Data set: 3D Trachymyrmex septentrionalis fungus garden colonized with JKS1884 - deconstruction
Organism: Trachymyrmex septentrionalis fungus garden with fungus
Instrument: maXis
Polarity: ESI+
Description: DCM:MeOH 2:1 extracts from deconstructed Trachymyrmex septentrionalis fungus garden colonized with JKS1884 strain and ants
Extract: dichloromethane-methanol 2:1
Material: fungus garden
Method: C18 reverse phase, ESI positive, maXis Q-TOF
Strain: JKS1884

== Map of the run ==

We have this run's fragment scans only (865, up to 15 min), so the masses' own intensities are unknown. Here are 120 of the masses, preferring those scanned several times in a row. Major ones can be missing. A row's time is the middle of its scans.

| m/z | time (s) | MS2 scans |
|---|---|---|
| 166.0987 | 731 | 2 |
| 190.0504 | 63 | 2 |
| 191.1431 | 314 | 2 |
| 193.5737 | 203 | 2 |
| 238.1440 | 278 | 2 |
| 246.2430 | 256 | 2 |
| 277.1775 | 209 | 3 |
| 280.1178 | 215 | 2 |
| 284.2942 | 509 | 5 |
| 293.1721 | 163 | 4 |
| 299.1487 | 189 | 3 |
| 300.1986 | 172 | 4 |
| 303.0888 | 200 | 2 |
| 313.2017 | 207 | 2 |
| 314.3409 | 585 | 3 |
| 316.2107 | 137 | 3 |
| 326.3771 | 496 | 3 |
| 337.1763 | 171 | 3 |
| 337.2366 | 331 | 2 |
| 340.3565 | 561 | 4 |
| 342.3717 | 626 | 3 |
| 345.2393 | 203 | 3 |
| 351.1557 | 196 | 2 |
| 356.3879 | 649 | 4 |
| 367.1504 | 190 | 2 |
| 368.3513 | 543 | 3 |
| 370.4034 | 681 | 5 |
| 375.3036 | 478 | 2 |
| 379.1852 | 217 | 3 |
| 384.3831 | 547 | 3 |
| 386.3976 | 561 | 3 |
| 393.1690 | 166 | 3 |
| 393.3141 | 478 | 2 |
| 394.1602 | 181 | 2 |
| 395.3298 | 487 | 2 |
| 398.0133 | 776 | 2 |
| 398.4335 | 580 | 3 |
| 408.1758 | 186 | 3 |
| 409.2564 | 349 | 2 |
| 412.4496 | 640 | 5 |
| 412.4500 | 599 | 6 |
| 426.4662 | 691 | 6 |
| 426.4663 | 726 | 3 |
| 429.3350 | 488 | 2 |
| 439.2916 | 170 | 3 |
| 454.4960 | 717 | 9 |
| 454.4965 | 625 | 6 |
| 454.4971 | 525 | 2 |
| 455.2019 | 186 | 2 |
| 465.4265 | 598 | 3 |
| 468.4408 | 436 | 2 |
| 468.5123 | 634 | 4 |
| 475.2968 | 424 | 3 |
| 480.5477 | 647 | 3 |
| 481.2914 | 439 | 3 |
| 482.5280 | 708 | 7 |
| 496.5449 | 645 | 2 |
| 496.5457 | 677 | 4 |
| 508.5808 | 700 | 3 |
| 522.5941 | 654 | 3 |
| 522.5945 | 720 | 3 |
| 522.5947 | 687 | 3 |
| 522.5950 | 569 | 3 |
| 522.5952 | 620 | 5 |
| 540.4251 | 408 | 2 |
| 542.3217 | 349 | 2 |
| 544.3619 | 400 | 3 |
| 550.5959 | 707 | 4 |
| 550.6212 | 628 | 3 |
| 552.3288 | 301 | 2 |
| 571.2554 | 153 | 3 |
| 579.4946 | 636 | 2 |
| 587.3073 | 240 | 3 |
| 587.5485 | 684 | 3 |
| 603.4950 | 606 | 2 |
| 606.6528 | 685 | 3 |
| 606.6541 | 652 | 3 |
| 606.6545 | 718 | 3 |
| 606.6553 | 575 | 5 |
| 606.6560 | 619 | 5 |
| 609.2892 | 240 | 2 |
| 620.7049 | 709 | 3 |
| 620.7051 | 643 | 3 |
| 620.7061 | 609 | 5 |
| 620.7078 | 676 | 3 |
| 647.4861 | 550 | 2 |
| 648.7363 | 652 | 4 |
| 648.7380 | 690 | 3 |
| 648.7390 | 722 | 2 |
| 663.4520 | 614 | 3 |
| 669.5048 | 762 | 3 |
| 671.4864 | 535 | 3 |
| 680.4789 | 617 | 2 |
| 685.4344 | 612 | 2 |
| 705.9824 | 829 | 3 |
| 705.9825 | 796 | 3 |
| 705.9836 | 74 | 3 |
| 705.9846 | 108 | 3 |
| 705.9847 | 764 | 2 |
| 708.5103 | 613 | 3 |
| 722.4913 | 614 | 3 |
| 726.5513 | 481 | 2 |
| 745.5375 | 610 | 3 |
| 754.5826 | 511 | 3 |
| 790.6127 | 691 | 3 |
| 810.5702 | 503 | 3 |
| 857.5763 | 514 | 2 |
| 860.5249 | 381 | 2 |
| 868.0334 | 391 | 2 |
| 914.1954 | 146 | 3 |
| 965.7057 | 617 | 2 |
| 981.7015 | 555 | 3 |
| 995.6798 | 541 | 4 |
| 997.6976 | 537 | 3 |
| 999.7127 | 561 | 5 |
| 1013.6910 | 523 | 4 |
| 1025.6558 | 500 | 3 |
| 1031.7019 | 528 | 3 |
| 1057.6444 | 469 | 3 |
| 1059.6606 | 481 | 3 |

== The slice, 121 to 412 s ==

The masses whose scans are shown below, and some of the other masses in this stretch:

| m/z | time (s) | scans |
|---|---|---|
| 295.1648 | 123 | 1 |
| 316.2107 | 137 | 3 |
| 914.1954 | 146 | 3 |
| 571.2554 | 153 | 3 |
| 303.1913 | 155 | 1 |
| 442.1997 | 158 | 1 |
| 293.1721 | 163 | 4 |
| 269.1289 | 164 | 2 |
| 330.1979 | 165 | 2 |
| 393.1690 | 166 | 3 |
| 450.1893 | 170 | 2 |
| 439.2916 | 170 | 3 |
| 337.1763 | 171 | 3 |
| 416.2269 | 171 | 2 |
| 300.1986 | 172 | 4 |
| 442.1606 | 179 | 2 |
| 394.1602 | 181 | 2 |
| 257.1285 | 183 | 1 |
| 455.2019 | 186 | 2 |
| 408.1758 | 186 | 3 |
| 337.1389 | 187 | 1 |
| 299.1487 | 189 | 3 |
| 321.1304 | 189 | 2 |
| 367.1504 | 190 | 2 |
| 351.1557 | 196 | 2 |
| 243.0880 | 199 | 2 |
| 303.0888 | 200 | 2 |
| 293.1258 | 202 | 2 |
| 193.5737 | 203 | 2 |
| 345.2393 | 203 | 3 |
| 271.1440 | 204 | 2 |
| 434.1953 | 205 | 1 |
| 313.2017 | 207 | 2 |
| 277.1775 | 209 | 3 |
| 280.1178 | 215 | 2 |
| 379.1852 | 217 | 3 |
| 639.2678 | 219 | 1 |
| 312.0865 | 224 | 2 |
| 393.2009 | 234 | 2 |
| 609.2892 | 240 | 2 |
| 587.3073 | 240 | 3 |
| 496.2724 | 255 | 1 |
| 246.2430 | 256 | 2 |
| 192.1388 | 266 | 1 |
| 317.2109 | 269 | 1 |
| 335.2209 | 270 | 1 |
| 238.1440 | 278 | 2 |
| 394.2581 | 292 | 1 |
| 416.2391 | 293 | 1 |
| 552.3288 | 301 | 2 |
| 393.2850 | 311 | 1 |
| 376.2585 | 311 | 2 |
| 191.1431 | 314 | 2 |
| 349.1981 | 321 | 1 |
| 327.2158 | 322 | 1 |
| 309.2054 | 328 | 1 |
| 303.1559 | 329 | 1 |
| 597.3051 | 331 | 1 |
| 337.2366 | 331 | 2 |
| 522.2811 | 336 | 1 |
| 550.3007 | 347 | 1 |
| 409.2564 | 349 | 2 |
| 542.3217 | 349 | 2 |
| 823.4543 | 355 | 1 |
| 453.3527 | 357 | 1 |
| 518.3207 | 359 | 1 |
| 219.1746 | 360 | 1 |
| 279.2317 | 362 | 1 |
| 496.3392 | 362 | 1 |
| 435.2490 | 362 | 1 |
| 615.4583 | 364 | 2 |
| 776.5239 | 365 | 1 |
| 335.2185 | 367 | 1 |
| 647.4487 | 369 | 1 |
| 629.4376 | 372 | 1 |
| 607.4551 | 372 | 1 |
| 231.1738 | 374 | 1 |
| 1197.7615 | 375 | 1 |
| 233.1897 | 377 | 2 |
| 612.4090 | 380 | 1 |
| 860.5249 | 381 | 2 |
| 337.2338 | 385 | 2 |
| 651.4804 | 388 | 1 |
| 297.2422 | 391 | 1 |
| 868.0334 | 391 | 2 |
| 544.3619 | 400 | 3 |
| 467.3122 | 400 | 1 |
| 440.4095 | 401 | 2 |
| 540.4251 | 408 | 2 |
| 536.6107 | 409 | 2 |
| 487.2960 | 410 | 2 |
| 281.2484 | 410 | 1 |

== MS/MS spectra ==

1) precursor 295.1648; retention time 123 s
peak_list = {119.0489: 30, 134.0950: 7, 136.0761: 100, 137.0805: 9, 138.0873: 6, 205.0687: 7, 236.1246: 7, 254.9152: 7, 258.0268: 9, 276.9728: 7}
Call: [M+H]+ of C15H22N2O4: H-Tyr-Leu-OH, CC(C)CC(NC(=O)C(N)Cc1ccc(O)cc1)C(=O)O, or an isomer much like it. (p = 0.90). Class: Carboxylic acids and derivatives.
Ranked candidates for C15H22N2O4 [M+H]+:
H-Tyr-Leu-OH, CC(C)CC(NC(=O)C(N)Cc1ccc(O)cc1)C(=O)O, p=38%
H-Tyr-Ile-OH, CCC(C)C(NC(=O)C(N)Cc1ccc(O)cc1)C(=O)O, p=9%
not listed, p=53%
Fragment ions:
136.0761 C8H10NO+
119.0489 C8H7O+

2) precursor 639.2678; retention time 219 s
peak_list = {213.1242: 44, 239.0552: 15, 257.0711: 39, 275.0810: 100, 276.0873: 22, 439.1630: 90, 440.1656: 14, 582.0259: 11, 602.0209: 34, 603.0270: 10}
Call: Level 4: C35H37F3N2O6 | [M+H]+.
Fragment ions:
439.1630 C25H22F3N2O2+
257.0711 C17H9N2O+
239.0552 C11H11O6+

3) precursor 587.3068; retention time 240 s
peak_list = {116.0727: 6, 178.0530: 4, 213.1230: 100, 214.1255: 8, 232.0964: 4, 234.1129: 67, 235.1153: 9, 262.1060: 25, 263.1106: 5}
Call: Composition C30H43N4O8+; not identified further. Another ion of the same compound would help confirm this. (p = 0.95).
Fragment ions:
234.1129 C13H16NO3+
213.1230 C10H17N2O3+

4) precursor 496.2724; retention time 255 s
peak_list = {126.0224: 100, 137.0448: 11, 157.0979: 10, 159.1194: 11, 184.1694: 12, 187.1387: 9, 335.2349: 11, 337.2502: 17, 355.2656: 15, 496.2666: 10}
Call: Composition C26H42NO6S+; not identified further. (p = 0.97). Class: Steroids and steroid derivatives.
Ranked candidates for C26H43NO7S [M+H-H2O]+:
7-oxo-taurodeoxycholate, CC(CCC(=O)NCCS(=O)(=O)O)C1CCC2C3C(=O)CC4CC(O)CCC4(C)C3CC(O)C12C, p=14%
not listed, p=86%
Fragment ions:
355.2656 C24H35O2+
184.1694 C11H22NO+
137.0448 C4H9O5+
126.0224 C2H8NO3S+

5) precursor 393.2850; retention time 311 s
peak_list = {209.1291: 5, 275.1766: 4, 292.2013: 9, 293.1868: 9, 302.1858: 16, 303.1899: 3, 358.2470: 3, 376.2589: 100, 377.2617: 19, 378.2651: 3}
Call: [M+NH4]+ of C21H33N3O3; best candidate, uncertain: CC(C)(C)C(=O)Nc1cc(NC(=O)C(C)(C)C)cc(NC(=O)C(C)(C)C)c1. (p = 0.67). Class: Benzene and substituted derivatives.
Ranked candidates for C21H33N3O3 [M+NH4]+:
CC(C)(C)C(=O)Nc1cc(NC(=O)C(C)(C)C)cc(NC(=O)C(C)(C)C)c1, p=67%
N-[3,5-bis(2-methylbutanoylamino)phenyl]-2-methylbutanamide, CCC(C)C(=O)Nc1cc(NC(=O)C(C)CC)cc(NC(=O)C(C)CC)c1, p=5%
not listed, p=28%
Fragment ions:
376.2589 C21H34N3O3+ (NH3 lost)
293.1868 C16H25N2O3+
292.2013 C16H26N3O2+
275.1766 C16H23N2O2+
209.1291 C11H17N2O2+

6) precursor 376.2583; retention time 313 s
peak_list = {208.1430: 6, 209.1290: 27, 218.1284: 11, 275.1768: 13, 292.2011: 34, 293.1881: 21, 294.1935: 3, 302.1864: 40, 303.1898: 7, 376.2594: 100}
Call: Comes out with scan 5, and the two masses fit one molecule, C21H33N3O3, as [M+NH4]+ there and [M+H]+ here. [M+H]+ of C21H33N3O3, probably CC(C)(C)C(=O)Nc1cc(NC(=O)C(C)(C)C)cc(NC(=O)C(C)(C)C)c1. (p = 0.71). Class: Benzene and substituted derivatives.
Ranked candidates for C21H33N3O3 [M+H]+:
CC(C)(C)C(=O)Nc1cc(NC(=O)C(C)(C)C)cc(NC(=O)C(C)(C)C)c1, p=71%
not listed, p=29%
Fragment ions:
376.2594 precursor
302.1864 C17H24N3O2+ (C4H10O lost)
293.1881 C16H25N2O3+ (C5H9N lost)
275.1768 C16H23N2O2+ (*c1cc(NC(=O)C(C)(C)C)cc(NC(=O)C(C)(C)C)c1)
218.1284 C12H16N3O+
209.1290 C11H17N2O2+

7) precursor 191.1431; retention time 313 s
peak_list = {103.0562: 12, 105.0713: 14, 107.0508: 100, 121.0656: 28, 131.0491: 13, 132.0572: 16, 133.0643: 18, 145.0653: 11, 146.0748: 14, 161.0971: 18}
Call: Composition C13H19O+; not identified further. This scan alone may not settle the call. Some main peaks are unassigned, so the spectrum may be mixed.

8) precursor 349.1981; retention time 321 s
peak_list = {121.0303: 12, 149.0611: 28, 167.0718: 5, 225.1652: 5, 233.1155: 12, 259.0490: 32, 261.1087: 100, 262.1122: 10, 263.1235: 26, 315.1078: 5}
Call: Ion formula probably C18H30NaO5+. Another ion of the same compound would help confirm this.

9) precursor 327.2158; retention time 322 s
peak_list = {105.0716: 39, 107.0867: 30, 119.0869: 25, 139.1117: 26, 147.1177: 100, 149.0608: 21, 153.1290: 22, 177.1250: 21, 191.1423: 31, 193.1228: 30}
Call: Likely formula C18H30O5 ([M+H]+, ion C18H31O5+). (p = 0.71).
Fragment ions:
193.1228 C12H17O2+
149.0608 C9H9O2+
147.1177 C11H15+
139.1117 C9H15O+
107.0867 C8H11+

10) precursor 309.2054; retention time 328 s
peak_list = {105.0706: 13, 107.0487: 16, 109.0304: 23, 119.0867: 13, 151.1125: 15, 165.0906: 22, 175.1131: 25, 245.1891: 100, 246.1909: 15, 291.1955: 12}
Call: Composition C18H29O4+; not identified further.

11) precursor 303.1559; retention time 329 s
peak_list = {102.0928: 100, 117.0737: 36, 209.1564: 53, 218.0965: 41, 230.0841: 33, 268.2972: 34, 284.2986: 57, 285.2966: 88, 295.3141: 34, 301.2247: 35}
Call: Ion formula probably C16H24NaO4+. This scan alone may not settle the call.

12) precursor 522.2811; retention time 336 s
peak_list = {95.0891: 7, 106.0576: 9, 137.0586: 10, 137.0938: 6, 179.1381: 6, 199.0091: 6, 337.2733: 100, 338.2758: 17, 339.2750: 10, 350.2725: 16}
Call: Ion formula probably C24H45NO9P+. (p = 0.83). Class: Glycerophospholipids.
Fragment ions:
337.2733 C21H37O3+

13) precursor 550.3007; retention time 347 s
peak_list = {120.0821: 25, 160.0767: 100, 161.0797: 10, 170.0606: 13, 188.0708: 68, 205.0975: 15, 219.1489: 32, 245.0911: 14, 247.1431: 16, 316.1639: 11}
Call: Likely formula C30H39N5O5 ([M+H]+, ion C30H40N5O5+). (p = 0.81).
Fragment ions:
316.1639 C12H22N5O5+
245.0911 C11H11N5O2+•
219.1489 C13H19N2O+
205.0975 C11H13N2O2+
188.0708 C11H10NO2+
170.0606 C11H8NO+
160.0767 C10H10NO+
120.0821 C8H10N+

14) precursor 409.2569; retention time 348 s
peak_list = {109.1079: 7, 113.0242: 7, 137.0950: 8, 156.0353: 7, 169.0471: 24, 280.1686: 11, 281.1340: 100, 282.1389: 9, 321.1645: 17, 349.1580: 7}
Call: Small ions: 113.0242 C5H5O3+. No confident formula. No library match.

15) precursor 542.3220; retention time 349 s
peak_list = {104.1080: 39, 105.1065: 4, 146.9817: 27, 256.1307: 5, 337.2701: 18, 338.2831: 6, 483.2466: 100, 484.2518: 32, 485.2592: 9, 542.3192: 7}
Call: Ion formula probably C26H50NNaO7P+. This scan alone may not settle the call.

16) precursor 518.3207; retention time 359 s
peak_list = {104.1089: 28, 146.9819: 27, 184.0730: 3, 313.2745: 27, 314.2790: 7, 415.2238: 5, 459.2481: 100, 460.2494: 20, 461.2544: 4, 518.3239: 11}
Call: [M+Na]+ of LPC 16:0, C24H50NO7P. (p = 0.96).
Fragment ions:
518.3239 precursor
459.2481 C21H41NaO7P+ (C3H9N lost)
415.2238 C19H37NaO6P+
313.2745 C19H37O3+
146.9819 C2H5NaO4P+

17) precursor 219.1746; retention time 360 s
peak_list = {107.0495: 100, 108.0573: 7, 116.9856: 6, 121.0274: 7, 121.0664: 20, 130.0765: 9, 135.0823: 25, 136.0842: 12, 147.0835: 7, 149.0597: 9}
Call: Ion formula probably C15H23O+. Possibly formed in the source. (p = 0.67).
Fragment ions:
107.0495 C7H7O+

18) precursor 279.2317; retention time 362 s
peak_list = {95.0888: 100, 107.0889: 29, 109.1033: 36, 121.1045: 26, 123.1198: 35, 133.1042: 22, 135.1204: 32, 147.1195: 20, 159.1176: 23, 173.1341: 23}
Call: Composition C18H31O2+; not identified further. Some main peaks are unassigned, so the spectrum may be mixed.

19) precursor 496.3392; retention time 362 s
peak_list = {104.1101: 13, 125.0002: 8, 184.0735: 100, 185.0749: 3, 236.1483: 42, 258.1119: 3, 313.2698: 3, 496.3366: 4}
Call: Appears at about the same time as scan 16, and the two masses fit one molecule, C24H50NO7P, as [M+Na]+ there and [M+H]+ here. That would make the ion C24H51NO7P+.
Fragment ions:
496.3366 precursor
184.0735 C5H15NO4P+
125.0002 C2H6O4P+

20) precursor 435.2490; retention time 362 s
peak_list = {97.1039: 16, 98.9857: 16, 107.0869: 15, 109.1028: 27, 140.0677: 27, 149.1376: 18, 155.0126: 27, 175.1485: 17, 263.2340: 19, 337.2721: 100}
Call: Ion formula probably C21H40O7P+.

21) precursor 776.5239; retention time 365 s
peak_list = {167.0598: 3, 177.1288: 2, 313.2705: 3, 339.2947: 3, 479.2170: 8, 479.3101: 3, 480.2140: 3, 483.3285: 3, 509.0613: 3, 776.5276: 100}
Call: Ion formula probably C38H71N7NaO8+. Another ion of the same compound would help confirm this. (p = 0.85).
Fragment ions:
776.5276 precursor
339.2947 C24H37N+•
177.1288 C12H17O+

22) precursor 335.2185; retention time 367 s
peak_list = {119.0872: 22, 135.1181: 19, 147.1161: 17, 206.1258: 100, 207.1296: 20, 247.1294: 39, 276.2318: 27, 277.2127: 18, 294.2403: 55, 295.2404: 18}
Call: Ion formula probably C18H32NaO4+. This scan alone may not settle the call.

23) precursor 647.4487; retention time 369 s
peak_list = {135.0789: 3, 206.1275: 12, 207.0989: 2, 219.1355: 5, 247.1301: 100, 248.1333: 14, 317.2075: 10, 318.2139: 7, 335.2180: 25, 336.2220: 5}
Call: Composition C36H64NaO8+; not identified further. (p = 0.93).
Fragment ions:
247.1301 C13H20NaO3+
219.1355 C12H20NaO2+

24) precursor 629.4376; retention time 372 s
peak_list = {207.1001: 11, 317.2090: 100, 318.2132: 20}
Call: Ion formula probably C36H62NaO7+. Another ion of the same compound would help confirm this. (p = 0.89).
Fragment ions:
317.2090 C18H30NaO3+
207.1001 C10H16NaO3+

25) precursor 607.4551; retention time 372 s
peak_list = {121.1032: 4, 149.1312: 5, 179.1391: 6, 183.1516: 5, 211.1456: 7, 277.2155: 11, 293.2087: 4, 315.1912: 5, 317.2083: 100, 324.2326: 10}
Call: Ion formula probably C36H63O7+. Another ion of the same compound would help confirm this.

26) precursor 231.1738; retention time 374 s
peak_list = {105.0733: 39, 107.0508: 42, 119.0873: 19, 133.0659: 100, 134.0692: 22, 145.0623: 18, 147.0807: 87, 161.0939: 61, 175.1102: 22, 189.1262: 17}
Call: Ion formula probably C16H23O+.

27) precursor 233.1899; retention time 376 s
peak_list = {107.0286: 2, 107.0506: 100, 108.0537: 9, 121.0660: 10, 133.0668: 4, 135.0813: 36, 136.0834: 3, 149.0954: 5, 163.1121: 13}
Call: Ion formula probably C16H25O+. This scan alone may not settle the call.

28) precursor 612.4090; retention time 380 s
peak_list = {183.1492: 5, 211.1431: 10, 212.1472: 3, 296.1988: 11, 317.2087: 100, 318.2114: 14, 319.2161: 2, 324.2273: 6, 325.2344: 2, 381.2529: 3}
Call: Ion formula probably C29H54N7O7+. This scan alone may not settle the call. (p = 0.87).
Fragment ions:
296.1988 C15H26N3O3+
211.1431 C9H17N5O+•
183.1492 C10H19N2O+

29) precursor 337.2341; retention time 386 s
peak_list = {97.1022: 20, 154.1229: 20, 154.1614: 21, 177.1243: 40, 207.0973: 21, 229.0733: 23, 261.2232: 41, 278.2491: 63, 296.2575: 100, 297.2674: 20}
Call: Ion formula probably C18H34NaO4+. This scan alone may not settle the call. Some main peaks are unassigned, so the spectrum may be mixed.

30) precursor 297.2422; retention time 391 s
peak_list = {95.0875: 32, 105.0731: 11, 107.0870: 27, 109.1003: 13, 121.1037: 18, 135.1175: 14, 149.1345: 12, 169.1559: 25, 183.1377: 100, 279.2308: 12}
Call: Likely formula C18H32O3 ([M+H]+, ion C18H33O3+).

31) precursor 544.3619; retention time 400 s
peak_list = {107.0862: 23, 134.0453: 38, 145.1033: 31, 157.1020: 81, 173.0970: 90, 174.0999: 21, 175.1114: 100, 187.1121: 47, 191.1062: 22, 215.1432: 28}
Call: Ion formula probably C32H50NO6+. (p = 0.59).
Fragment ions:
215.1432 C15H19O+
191.1062 C12H15O2+
187.1121 C13H15O+
175.1114 C12H15O+
173.0970 C12H13O+
157.1020 C12H13+
134.0453 C4H8NO4+
107.0862 C8H11+

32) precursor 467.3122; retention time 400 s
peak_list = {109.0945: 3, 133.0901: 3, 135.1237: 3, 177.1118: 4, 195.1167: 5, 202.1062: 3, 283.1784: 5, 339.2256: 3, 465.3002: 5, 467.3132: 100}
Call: Ion formula probably C28H44NaO4+. This scan alone may not settle the call.

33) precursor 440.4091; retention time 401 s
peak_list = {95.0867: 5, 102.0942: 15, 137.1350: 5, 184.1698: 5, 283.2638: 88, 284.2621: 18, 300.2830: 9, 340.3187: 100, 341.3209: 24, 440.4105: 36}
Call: Composition C27H54NO3+; not identified further. This scan alone may not settle the call.

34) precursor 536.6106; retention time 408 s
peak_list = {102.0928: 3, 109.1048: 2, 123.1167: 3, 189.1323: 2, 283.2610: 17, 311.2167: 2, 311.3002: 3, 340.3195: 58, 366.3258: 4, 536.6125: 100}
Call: Ion formula probably C37H78N+. This scan alone may not settle the call.

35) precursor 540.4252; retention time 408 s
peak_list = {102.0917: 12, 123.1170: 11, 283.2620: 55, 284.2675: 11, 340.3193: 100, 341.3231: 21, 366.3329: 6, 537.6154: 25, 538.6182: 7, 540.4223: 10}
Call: Ion formula probably C31H58NO6+. This scan alone may not settle the call.

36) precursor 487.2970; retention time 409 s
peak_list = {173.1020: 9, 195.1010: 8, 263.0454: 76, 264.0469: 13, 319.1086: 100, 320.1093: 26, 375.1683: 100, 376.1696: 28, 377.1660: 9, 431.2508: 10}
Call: Composition C29H44O4P+; not identified further. This scan alone may not settle the call.

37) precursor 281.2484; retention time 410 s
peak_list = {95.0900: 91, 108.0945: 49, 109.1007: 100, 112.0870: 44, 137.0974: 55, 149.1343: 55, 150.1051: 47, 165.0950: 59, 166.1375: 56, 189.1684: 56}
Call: Ion formula probably C18H33O2+. This scan alone may not settle the call. Some main peaks are unassigned, so the spectrum may be mixed.

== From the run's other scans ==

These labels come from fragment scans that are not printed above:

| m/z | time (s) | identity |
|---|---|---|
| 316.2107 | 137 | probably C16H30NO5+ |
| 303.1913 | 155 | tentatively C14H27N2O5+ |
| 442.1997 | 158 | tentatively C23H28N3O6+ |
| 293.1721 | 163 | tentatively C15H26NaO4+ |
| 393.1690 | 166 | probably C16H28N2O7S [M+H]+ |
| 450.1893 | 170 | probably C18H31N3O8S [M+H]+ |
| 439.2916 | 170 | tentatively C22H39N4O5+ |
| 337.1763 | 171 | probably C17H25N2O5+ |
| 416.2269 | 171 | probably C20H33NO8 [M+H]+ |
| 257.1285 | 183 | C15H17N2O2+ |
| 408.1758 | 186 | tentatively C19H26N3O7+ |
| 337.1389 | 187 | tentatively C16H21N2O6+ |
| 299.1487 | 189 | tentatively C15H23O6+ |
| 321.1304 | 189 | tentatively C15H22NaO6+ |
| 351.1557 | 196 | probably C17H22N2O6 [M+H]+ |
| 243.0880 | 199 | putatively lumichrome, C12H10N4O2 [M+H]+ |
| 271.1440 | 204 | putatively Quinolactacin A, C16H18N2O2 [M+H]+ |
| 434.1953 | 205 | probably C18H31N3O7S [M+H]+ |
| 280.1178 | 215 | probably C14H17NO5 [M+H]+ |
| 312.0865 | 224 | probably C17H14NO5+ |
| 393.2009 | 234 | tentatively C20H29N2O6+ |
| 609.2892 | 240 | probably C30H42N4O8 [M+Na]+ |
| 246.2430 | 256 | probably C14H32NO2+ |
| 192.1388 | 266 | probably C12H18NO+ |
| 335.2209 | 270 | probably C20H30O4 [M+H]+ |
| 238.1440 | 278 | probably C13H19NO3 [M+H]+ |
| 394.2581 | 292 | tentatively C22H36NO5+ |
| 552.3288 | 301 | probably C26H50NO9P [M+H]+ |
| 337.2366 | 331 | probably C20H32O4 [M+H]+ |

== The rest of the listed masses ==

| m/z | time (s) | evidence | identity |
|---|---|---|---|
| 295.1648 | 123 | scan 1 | H-Tyr-Leu-OH or an isomer, C15H22N2O4 [M+H]+ |
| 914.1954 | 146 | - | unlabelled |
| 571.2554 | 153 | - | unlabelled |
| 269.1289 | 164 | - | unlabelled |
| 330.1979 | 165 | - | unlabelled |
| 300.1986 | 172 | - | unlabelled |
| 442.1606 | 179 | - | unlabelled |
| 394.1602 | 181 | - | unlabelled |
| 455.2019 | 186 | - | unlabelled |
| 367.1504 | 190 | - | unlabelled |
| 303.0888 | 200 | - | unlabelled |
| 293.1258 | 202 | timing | probably [M+Na]+ of the molecule that gives 271.1440 (putatively Quinolactacin A) |
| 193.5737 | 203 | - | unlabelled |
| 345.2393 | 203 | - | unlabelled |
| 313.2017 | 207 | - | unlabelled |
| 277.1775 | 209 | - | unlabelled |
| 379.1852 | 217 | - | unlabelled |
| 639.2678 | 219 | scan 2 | probably C35H37F3N2O6 [M+H]+ |
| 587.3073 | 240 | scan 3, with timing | probably [M+H]+ of the molecule that gives 609.2892 (C30H42N4O8) |
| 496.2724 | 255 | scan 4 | C26H42NO6S+ |
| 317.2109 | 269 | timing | probably [M+H-H2O]+ of the molecule that gives 335.2209 (C20H30O4) |
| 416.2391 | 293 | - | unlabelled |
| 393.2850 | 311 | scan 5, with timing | probably [M+NH4]+ of the molecule that gives 376.2585 (C21H33N3O3), usually a lab contaminant |
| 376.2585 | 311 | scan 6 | likely CC(C)(C)C(=O)Nc1cc(NC(=O)C(C)(C)C)cc(NC(=O)C(C)(C)C)c1, C21H33N3O3 [M+H]+, usually a lab contaminant |
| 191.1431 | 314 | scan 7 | probably C13H19O+ (the spectrum may be mixed) |
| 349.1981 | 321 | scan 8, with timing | probably [M+Na]+ of the molecule that gives 327.2158 (C18H30O5) |
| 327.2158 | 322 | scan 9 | probably C18H30O5 [M+H]+ |
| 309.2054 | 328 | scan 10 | probably C18H29O4+ |
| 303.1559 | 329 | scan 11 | tentatively C16H24NaO4+ |
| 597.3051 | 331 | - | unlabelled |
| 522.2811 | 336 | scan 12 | tentatively C24H45NO9P+ |
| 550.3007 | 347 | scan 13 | probably C30H39N5O5 [M+H]+ |
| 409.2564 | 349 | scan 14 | unlabelled |
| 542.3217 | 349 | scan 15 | tentatively C26H50NNaO7P+ |
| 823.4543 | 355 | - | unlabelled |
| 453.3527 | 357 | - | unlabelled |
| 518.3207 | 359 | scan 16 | LPC 16:0, C24H50NO7P [M+Na]+ |
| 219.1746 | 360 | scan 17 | tentatively C15H23O+ |
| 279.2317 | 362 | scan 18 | probably C18H31O2+ (the spectrum may be mixed) |
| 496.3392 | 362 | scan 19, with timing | probably [M+H]+ of the molecule that gives 518.3207 (LPC 16:0) |
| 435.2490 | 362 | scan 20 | tentatively C21H40O7P+ |
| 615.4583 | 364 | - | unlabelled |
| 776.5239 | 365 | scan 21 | tentatively C38H71N7NaO8+ |
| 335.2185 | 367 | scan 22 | tentatively C18H32NaO4+ |
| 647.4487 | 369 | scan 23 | C36H64NaO8+ |
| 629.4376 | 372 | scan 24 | tentatively C36H62NaO7+ |
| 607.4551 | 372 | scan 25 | tentatively C36H63O7+ |
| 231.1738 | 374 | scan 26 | tentatively C16H23O+ |
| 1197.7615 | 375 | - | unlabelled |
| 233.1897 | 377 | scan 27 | tentatively C16H25O+ |
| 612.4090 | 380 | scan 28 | tentatively C29H54N7O7+ |
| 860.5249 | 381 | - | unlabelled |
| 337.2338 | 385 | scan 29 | tentatively C18H34NaO4+ (the spectrum may be mixed) |
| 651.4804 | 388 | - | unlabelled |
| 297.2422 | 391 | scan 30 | probably C18H32O3 [M+H]+ |
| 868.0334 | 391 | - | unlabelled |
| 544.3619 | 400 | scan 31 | tentatively C32H50NO6+ |
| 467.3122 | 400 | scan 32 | tentatively C28H44NaO4+ |
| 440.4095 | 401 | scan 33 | probably C27H54NO3+ |
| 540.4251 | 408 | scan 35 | tentatively C31H58NO6+ |
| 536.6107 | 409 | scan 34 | tentatively C37H78N+ |
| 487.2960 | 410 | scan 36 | probably C29H44O4P+ |
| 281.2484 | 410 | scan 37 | tentatively C18H33O2+ (the spectrum may be mixed) |

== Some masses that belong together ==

- At 204 s, 2 masses probably come from one molecule, putatively Quinolactacin A (C16H18N2O2): 271.1440 [M+H]+ and 293.1258 [M+Na]+.
- At 240 s, 2 masses probably come from one molecule, C30H42N4O8: 609.2892 [M+Na]+ and 587.3073 [M+H]+.
- At 270 s, 2 masses probably come from one molecule, C20H30O4: 335.2209 [M+H]+ and 317.2109 [M+H-H2O]+.
- At 311 s, 2 masses probably come from one molecule, likely CC(C)(C)C(=O)Nc1cc(NC(=O)C(C)(C)C)cc(NC(=O)C(C)(C)C)c1 (C21H33N3O3), usually a lab contaminant: 376.2585 [M+H]+ and 393.2850 [M+NH4]+.
- At 322 s, 2 masses probably come from one molecule, C18H30O5: 327.2158 [M+H]+ and 349.1981 [M+Na]+.
- At 359 s, 2 masses probably come from one molecule, LPC 16:0 (C24H50NO7P): 518.3207 [M+Na]+ and 496.3392 [M+H]+.